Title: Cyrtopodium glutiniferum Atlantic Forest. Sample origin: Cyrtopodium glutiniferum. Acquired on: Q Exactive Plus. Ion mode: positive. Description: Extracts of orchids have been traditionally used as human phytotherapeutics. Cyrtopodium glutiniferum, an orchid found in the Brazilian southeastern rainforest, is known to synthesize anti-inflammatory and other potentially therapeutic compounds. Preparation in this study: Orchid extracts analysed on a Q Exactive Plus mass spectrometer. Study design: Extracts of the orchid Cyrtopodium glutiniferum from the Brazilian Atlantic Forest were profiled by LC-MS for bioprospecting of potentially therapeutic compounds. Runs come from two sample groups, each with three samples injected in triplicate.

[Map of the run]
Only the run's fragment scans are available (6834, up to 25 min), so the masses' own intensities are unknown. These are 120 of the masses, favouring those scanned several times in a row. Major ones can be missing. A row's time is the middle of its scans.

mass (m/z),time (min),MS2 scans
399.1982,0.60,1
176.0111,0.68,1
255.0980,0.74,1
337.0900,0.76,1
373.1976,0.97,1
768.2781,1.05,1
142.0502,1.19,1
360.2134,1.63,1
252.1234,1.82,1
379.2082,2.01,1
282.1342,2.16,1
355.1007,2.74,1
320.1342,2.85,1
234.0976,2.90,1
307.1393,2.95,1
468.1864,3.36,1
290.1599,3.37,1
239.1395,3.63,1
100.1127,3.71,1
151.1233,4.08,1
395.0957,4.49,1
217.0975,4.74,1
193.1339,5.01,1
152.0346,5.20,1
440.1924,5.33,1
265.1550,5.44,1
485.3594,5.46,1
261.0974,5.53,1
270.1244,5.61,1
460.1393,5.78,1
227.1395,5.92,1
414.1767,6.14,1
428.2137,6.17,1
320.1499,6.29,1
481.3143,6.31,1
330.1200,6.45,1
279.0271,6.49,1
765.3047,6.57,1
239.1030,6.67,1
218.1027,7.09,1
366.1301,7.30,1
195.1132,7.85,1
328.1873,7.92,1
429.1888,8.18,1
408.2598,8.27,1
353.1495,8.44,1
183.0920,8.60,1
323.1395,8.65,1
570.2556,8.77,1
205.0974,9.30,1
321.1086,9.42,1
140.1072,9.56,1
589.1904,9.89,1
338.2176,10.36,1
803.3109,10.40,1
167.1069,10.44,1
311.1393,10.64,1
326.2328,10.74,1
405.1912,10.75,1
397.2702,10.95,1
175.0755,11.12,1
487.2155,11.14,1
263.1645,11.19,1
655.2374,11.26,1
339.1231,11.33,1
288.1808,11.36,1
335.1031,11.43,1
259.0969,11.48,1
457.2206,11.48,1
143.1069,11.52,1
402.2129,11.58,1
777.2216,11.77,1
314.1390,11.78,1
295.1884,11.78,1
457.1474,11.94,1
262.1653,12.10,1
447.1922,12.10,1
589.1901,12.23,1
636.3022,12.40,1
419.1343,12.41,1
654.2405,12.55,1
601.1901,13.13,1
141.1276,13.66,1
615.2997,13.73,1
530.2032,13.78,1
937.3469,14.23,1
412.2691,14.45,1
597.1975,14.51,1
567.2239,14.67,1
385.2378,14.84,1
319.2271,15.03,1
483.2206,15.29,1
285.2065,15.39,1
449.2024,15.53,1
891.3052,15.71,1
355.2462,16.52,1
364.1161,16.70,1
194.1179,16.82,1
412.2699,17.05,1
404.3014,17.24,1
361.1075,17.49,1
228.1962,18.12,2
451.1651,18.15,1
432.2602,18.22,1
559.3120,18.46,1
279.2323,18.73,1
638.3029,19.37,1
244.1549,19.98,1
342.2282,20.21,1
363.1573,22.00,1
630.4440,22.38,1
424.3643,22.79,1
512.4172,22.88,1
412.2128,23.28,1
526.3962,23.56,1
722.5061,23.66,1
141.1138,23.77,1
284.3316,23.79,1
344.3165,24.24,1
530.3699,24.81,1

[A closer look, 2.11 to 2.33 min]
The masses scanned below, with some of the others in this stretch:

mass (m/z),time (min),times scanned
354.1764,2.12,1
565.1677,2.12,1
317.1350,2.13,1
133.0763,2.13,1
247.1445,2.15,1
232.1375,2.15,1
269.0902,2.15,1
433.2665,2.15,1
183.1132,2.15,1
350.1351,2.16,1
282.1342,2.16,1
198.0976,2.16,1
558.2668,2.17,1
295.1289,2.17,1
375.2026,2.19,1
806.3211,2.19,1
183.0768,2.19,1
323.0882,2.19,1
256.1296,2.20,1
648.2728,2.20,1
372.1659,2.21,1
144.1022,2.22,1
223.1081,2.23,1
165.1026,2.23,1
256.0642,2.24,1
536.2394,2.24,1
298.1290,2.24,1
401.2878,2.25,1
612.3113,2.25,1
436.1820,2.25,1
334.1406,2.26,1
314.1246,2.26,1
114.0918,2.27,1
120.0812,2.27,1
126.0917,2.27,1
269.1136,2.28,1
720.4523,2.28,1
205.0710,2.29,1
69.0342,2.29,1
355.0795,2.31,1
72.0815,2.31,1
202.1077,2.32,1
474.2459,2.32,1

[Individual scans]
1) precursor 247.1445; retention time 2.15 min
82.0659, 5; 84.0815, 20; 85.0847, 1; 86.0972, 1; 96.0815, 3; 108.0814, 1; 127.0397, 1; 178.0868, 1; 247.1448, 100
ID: The ion is C14H19N2O2+. (p = 0.99).
Peak assignments: 82.0659 C5H8N+ | 84.0815 C5H10N+ | 86.0972 C5H12N+ | 96.0815 C6H10N+ | 178.0868 C10H12NO2+ | 247.1448 C14H19N2O2+ (precursor)

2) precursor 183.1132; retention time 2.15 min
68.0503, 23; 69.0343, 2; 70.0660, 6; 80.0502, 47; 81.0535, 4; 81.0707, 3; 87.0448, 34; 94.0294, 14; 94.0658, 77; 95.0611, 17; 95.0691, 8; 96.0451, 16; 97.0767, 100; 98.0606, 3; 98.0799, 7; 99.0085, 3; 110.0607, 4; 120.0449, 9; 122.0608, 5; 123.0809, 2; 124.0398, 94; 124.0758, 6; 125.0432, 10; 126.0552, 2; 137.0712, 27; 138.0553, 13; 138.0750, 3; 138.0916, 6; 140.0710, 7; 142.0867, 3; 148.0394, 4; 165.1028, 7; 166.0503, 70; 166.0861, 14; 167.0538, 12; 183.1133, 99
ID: The ion is C9H15N2O2+. (p = 0.97).
Peak assignments: 68.0503 C4H6N+ | 70.0660 C4H8N+ | 80.0502 C5H6N+ | 87.0448 C4H7O2+ | 94.0294 C5H4NO+ | 94.0658 C6H8N+ | 95.0611 C5H7N2+ | 96.0451 C5H6NO+ | 97.0767 C5H9N2+ | 110.0607 C6H8NO+ | 120.0449 C7H6NO+ | 122.0608 C7H8NO+ | 124.0398 C6H6NO2+ | 124.0758 C7H10NO+ | 137.0712 C7H9N2O+ | 138.0553 C7H8NO2+ | 138.0916 C8H12NO+ | 140.0710 C7H10NO2+ | 165.1028 C9H13N2O+ | 183.1133 C9H15N2O2+ (precursor)

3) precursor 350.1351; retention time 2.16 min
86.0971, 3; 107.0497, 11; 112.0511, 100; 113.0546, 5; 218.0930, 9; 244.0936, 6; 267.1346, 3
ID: C16H20N3O6+; most likely C16H19N3O6 as [M+H]+. No structure assigned. (p = 0.97).
Candidates for C16H19N3O6 [M+H]+, with the chance of each: O=c1nc(NCc2ccccc2O)ccn1C1OC(CO)C(O)C1O (in silico) 0.18 | other 0.82
Peak assignments: 107.0497 C7H7O+ | 112.0511 C4H6N3O+ | 218.0930 C11H12N3O2+ | 244.0936 C9H14N3O5+

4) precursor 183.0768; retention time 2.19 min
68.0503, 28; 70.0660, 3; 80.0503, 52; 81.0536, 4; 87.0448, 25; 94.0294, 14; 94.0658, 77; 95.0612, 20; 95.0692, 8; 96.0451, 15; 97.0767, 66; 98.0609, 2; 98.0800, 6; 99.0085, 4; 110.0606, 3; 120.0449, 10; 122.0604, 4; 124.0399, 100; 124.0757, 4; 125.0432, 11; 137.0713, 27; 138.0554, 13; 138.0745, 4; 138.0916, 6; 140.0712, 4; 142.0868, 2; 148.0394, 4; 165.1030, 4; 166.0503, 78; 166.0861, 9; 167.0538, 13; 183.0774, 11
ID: C8H11N2O3+; most likely C8H10N2O3 as [M+H]+. No structure assigned. (p = 0.82).
Peak assignments: 68.0503 C4H6N+ | 80.0503 C5H6N+ | 87.0448 C4H7O2+ | 94.0294 C5H4NO+ | 94.0658 C6H8N+ | 95.0612 C5H7N2+ | 96.0451 C5H6NO+ | 97.0767 C5H9N2+ | 99.0085 C4H3O3+ | 120.0449 C7H6NO+ | 124.0399 C6H6NO2+ | 124.0757 C7H10NO+ | 137.0713 C7H9N2O+ | 138.0554 C7H8NO2+ | 140.0712 C7H10NO2+ | 148.0394 C8H6NO2+ | 166.0503 C8H8NO3+ | 183.0774 C8H11N2O3+ (precursor)

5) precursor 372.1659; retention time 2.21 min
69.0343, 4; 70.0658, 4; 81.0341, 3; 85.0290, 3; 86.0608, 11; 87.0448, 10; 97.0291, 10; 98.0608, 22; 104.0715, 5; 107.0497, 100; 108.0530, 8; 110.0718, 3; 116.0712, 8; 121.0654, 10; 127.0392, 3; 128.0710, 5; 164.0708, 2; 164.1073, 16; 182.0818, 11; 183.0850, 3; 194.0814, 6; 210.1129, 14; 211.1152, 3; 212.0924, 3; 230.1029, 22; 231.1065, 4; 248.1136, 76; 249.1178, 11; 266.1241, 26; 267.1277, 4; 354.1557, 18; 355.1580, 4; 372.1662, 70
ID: The ion is C17H26NO8+. (p = 0.99).
Peak assignments: 86.0608 C4H8NO+ | 87.0448 C4H7O2+ | 97.0291 C5H5O2+ | 98.0608 C5H8NO+ | 104.0715 C4H10NO2+ | 107.0497 C7H7O+ | 116.0712 C5H10NO2+ | 121.0654 C8H9O+ | 128.0710 C6H10NO2+ | 164.1073 C10H14NO+ | 182.0818 C9H12NO3+ | 194.0814 C10H12NO3+ | 210.1129 C11H16NO3+ | 230.1029 C10H16NO5+ | 248.1136 C10H18NO6+ | 266.1241 C10H20NO7+ | 354.1557 C17H24NO7+ | 372.1662 C17H26NO8+ (precursor)

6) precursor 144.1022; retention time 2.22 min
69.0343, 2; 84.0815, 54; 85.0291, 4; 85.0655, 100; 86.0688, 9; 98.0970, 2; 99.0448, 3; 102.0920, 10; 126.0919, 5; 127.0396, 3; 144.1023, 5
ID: The ion is C7H14NO2+. (p = 1.00).
Peak assignments: 84.0815 C5H10N+ | 85.0291 C4H5O2+ | 85.0655 C5H9O+ | 102.0920 C5H12NO+ | 126.0919 C7H12NO+ | 144.1023 C7H14NO2+ (precursor)

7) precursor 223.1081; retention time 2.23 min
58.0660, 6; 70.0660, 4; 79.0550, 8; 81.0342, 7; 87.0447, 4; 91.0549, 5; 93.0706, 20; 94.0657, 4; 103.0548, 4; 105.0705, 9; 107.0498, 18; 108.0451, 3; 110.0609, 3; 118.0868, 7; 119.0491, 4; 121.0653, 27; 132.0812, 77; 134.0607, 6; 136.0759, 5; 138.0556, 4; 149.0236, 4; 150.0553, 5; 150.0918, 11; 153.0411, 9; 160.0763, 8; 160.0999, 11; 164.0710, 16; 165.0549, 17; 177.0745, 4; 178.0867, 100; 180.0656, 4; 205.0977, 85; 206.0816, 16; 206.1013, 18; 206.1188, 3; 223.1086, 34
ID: C11H15N2O3+; most likely C11H14N2O3 as [M+H]+. No structure assigned. (p = 0.78).
Peak assignments: 58.0660 C3H8N+ | 79.0550 C6H7+ | 81.0342 C5H5O+ | 91.0549 C7H7+ | 93.0706 C7H9+ | 103.0548 C8H7+ | 105.0705 C8H9+ | 107.0498 C7H7O+ | 118.0868 C5H12NO2+ | 121.0653 C8H9O+ | 132.0812 C9H10N+ | 134.0607 C8H8NO+ | 136.0759 C8H10NO+ | 138.0556 C7H8NO2+ | 150.0553 C8H8NO2+ | 150.0918 C9H12NO+ | 160.0763 C10H10NO+ | 160.0999 C10H12N2+• | 164.0710 C9H10NO2+ | 165.0549 C9H9O3+ | 178.0867 C10H12NO2+ | 205.0977 C11H13N2O2+ | 206.0816 C11H12NO3+ | 223.1086 C11H15N2O3+ (precursor)

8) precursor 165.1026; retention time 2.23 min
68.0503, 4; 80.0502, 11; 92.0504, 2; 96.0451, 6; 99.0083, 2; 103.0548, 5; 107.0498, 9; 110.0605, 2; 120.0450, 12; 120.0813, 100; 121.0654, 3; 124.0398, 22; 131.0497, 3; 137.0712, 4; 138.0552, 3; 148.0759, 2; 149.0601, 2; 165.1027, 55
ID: The ion is C9H13N2O+. This scan alone may not settle the call. (p = 0.98).
Candidates for C9H12N2O [M+H]+, with the chance of each: NC(=O)C(N)Cc1ccccc1 0.11 | other 0.89
Peak assignments: 68.0503 C4H6N+ | 80.0502 C5H6N+ | 96.0451 C5H6NO+ | 103.0548 C8H7+ | 107.0498 C7H7O+ | 120.0450 C7H6NO+ | 120.0813 C8H10N+ | 165.1027 C9H13N2O+ (precursor)

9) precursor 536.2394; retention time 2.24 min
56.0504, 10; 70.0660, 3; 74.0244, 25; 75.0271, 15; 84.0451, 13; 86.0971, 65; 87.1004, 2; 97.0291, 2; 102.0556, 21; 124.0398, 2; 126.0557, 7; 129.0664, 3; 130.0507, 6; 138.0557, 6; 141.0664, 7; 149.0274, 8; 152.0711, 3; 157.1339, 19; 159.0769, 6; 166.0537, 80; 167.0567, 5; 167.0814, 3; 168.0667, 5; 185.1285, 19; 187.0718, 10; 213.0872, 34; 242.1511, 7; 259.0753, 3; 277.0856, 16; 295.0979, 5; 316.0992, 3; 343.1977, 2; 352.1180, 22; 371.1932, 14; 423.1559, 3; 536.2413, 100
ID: C21H38N5O9S+; most likely C21H37N5O9S as [M+H]+. No structure assigned. (p = 0.95).
Peak assignments: 56.0504 C3H6N+ | 74.0244 C2H4NO2+ | 75.0271 C3H7S+ | 84.0451 C4H6NO+ | 86.0971 C5H12N+ | 102.0556 C4H8NO2+ | 126.0557 C6H8NO2+ | 130.0507 C5H8NO3+ | 138.0557 C7H8NO2+ | 141.0664 C6H9N2O2+ | 149.0274 C5H9O3S+ | 157.1339 C8H17N2O+ | 159.0769 C6H11N2O3+ | 166.0537 C5H12NO3S+ | 168.0667 C8H10NO3+ | 185.1285 C9H17N2O2+ | 187.0718 C7H11N2O4+ | 213.0872 C9H13N2O4+ | 242.1511 C11H20N3O3+ | 352.1180 C12H22N3O7S+ | 536.2413 C21H38N5O9S+ (precursor)

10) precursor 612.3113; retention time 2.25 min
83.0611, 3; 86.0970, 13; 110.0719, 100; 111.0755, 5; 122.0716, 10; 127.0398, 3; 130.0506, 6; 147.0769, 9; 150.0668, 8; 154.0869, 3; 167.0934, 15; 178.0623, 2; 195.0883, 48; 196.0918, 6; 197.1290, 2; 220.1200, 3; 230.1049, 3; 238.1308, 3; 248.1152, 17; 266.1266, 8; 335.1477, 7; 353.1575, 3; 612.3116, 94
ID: C25H42N9O9+; most likely C25H41N9O9 as [M+H]+. No structure assigned. (p = 0.99).
Peak assignments: 86.0970 C5H12N+ | 110.0719 C5H8N3+ | 122.0716 C6H8N3+ | 130.0506 C5H8NO3+ | 147.0769 C5H11N2O3+ | 150.0668 C7H8N3O+ | 167.0934 C7H11N4O+ | 248.1152 C11H14N5O2+ | 266.1266 C11H16N5O3+ | 335.1477 C14H19N6O4+ | 612.3116 C25H42N9O9+ (precursor)

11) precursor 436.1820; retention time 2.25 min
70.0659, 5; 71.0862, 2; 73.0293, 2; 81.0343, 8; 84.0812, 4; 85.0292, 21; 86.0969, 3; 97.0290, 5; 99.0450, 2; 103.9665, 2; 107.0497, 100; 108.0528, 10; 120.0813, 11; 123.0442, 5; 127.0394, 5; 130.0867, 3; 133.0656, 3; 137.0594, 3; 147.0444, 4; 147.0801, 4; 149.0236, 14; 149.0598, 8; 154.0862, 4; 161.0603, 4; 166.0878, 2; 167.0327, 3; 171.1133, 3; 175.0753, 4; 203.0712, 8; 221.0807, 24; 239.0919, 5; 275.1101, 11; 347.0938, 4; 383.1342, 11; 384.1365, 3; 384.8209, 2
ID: C18H30NO11+; most likely C18H26O11 as [M+NH4]+. No structure assigned. (p = 0.98).
Peak assignments: 81.0343 C5H5O+ | 85.0292 C4H5O2+ | 97.0290 C5H5O2+ | 107.0497 C7H7O+ | 123.0442 C7H7O2+ | 127.0394 C6H7O3+ | 147.0444 C9H7O2+ | 149.0236 C8H5O3+ | 149.0598 C9H9O2+ | 154.0862 C8H12NO2+ | 175.0753 C11H11O2+ | 203.0712 C12H11O3+ | 239.0919 C12H15O5+

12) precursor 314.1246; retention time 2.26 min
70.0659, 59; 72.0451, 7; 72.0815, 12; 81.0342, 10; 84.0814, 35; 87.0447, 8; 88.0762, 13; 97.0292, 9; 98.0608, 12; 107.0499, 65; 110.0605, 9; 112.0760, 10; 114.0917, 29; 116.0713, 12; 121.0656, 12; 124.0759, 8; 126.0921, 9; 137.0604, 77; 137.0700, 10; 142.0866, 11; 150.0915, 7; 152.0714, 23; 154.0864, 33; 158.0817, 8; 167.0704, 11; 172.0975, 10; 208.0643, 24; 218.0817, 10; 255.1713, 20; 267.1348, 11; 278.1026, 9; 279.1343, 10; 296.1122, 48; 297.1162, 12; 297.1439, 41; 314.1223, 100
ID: Neutral losses: C6H10O5 to 152.0714. Tentative formulas, best first: C14H20NO7+, score 0.73. Top candidate: [M+H]+ of C14H19NO7. Assuming C14H20NO7+: peaks explained: 218.0817 C12H12NO3+, 172.0975 C8H14NO3+, 167.0704 C9H11O3+, 158.0817 C7H12NO3+, 154.0864 C8H12NO2+, 152.0714 C8H10NO2+, 150.0915 C9H12NO+, 142.0866 C7H12NO2+, 137.0604 C8H9O2+, 126.0921 C7H12NO+, 124.0759 C7H10NO+, 121.0656 C8H9O+, 116.0713 C5H10NO2+, 114.0917 C6H12NO+, 112.0760 C6H10NO+, 110.0605 C6H8NO+, 107.0499 C7H7O+, 98.0608 C5H8NO+, 97.0292 C5H5O2+, 88.0762 C4H10NO+, 87.0447 C4H7O2+, 84.0814 C5H10N+, 81.0342 C5H5O+, 72.0815 C4H10N+, 72.0451 C3H6NO+, 70.0659 C4H8N+. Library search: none.

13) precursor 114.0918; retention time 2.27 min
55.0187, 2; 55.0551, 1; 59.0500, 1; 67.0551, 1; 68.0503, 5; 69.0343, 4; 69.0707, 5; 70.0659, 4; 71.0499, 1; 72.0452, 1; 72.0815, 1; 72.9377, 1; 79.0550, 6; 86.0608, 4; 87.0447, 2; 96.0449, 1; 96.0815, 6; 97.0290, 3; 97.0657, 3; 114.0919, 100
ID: The ion is C6H12NO+. (p = 1.00).
Peak assignments: 55.0187 C3H3O+ | 55.0551 C4H7+ | 59.0500 C3H7O+ | 67.0551 C5H7+ | 68.0503 C4H6N+ | 69.0343 C4H5O+ | 69.0707 C5H9+ | 70.0659 C4H8N+ | 71.0499 C4H7O+ | 72.0452 C3H6NO+ | 72.0815 C4H10N+ | 79.0550 C6H7+ | 86.0608 C4H8NO+ | 96.0815 C6H10N+ | 97.0657 C6H9O+ | 114.0919 C6H12NO+ (precursor)

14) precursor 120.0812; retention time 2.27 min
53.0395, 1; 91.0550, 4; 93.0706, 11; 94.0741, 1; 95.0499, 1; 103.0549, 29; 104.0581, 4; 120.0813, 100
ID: The ion is C8H10N+. (p = 1.00).
Peak assignments: 91.0550 C7H7+ | 93.0706 C7H9+ | 103.0549 C8H7+ | 120.0813 C8H10N+ (precursor)

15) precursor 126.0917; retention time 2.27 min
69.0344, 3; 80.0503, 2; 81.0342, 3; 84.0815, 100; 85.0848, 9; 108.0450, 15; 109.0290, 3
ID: The ion is C7H12NO+. (p = 1.00).
Peak assignments: 84.0815 C5H10N+

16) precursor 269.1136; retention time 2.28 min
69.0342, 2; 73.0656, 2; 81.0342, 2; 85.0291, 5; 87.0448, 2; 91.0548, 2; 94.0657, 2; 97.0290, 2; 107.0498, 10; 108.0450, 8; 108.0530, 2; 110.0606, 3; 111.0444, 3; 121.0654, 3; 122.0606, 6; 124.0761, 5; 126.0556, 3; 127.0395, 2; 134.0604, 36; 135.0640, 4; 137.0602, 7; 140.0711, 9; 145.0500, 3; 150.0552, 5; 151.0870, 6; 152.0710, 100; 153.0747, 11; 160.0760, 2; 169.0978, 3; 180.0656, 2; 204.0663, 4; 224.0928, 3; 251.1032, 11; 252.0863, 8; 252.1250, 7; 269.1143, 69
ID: The ion is C12H17N2O5+. (p = 0.99).
Peak assignments: 85.0291 C4H5O2+ | 107.0498 C7H7O+ | 108.0450 C6H6NO+ | 122.0606 C7H8NO+ | 124.0761 C7H10NO+ | 134.0604 C8H8NO+ | 137.0602 C8H9O2+ | 140.0711 C7H10NO2+ | 150.0552 C8H8NO2+ | 151.0870 C8H11N2O+ | 152.0710 C8H10NO2+ | 251.1032 C12H15N2O4+ | 269.1143 C12H17N2O5+ (precursor)

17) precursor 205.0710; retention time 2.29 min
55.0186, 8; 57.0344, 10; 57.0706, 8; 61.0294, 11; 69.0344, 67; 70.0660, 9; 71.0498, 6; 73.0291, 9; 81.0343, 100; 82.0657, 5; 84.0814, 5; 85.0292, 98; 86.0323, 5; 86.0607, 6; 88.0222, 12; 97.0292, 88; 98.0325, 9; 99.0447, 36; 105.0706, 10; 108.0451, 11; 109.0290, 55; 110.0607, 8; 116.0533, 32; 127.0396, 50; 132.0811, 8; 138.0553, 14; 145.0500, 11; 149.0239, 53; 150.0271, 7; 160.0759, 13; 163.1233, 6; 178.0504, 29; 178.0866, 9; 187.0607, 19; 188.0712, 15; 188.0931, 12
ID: The ion is C8H13O6+. (p = 0.99).
Peak assignments: 55.0186 C3H3O+ | 57.0344 C3H5O+ | 57.0706 C4H9+ | 61.0294 C2H5O2+ | 69.0344 C4H5O+ | 71.0498 C4H7O+ | 73.0291 C3H5O2+ | 81.0343 C5H5O+ | 85.0292 C4H5O2+ | 97.0292 C5H5O2+ | 99.0447 C5H7O2+ | 109.0290 C6H5O2+ | 127.0396 C6H7O3+ | 145.0500 C6H9O4+ | 187.0607 C8H11O5+

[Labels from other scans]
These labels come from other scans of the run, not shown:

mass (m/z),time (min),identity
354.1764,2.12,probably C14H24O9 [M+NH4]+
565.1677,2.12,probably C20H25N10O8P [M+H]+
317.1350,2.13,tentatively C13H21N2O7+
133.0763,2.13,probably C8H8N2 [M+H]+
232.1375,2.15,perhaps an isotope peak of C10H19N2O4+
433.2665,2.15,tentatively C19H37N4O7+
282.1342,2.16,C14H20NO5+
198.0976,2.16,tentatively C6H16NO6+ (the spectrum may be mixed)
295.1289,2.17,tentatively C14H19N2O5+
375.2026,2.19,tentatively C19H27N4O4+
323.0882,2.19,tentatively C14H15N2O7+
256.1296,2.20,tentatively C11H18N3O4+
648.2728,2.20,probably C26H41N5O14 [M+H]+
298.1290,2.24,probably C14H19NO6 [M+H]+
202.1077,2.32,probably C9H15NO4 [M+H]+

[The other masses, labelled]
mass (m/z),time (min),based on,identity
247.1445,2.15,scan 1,C14H19N2O2+
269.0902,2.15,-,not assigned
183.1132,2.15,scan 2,C9H15N2O2+
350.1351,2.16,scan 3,probably C16H19N3O6 [M+H]+
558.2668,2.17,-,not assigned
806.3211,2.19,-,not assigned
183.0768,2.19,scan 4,probably C8H10N2O3 [M+H]+
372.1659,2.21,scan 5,C17H26NO8+
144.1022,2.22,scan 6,C7H14NO2+
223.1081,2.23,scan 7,probably C11H14N2O3 [M+H]+
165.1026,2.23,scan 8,probably C9H13N2O+
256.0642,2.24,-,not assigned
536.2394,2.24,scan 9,probably C21H37N5O9S [M+H]+
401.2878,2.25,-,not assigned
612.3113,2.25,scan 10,probably C25H41N9O9 [M+H]+
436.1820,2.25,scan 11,probably C18H26O11 [M+NH4]+
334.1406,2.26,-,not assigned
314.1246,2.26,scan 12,not assigned
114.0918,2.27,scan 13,C6H12NO+
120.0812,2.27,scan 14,C8H10N+
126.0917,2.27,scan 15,C7H12NO+
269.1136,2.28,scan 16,C12H17N2O5+
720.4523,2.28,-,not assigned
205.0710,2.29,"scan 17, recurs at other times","C8H13O6+ (perhaps background, or a peak's tail)"
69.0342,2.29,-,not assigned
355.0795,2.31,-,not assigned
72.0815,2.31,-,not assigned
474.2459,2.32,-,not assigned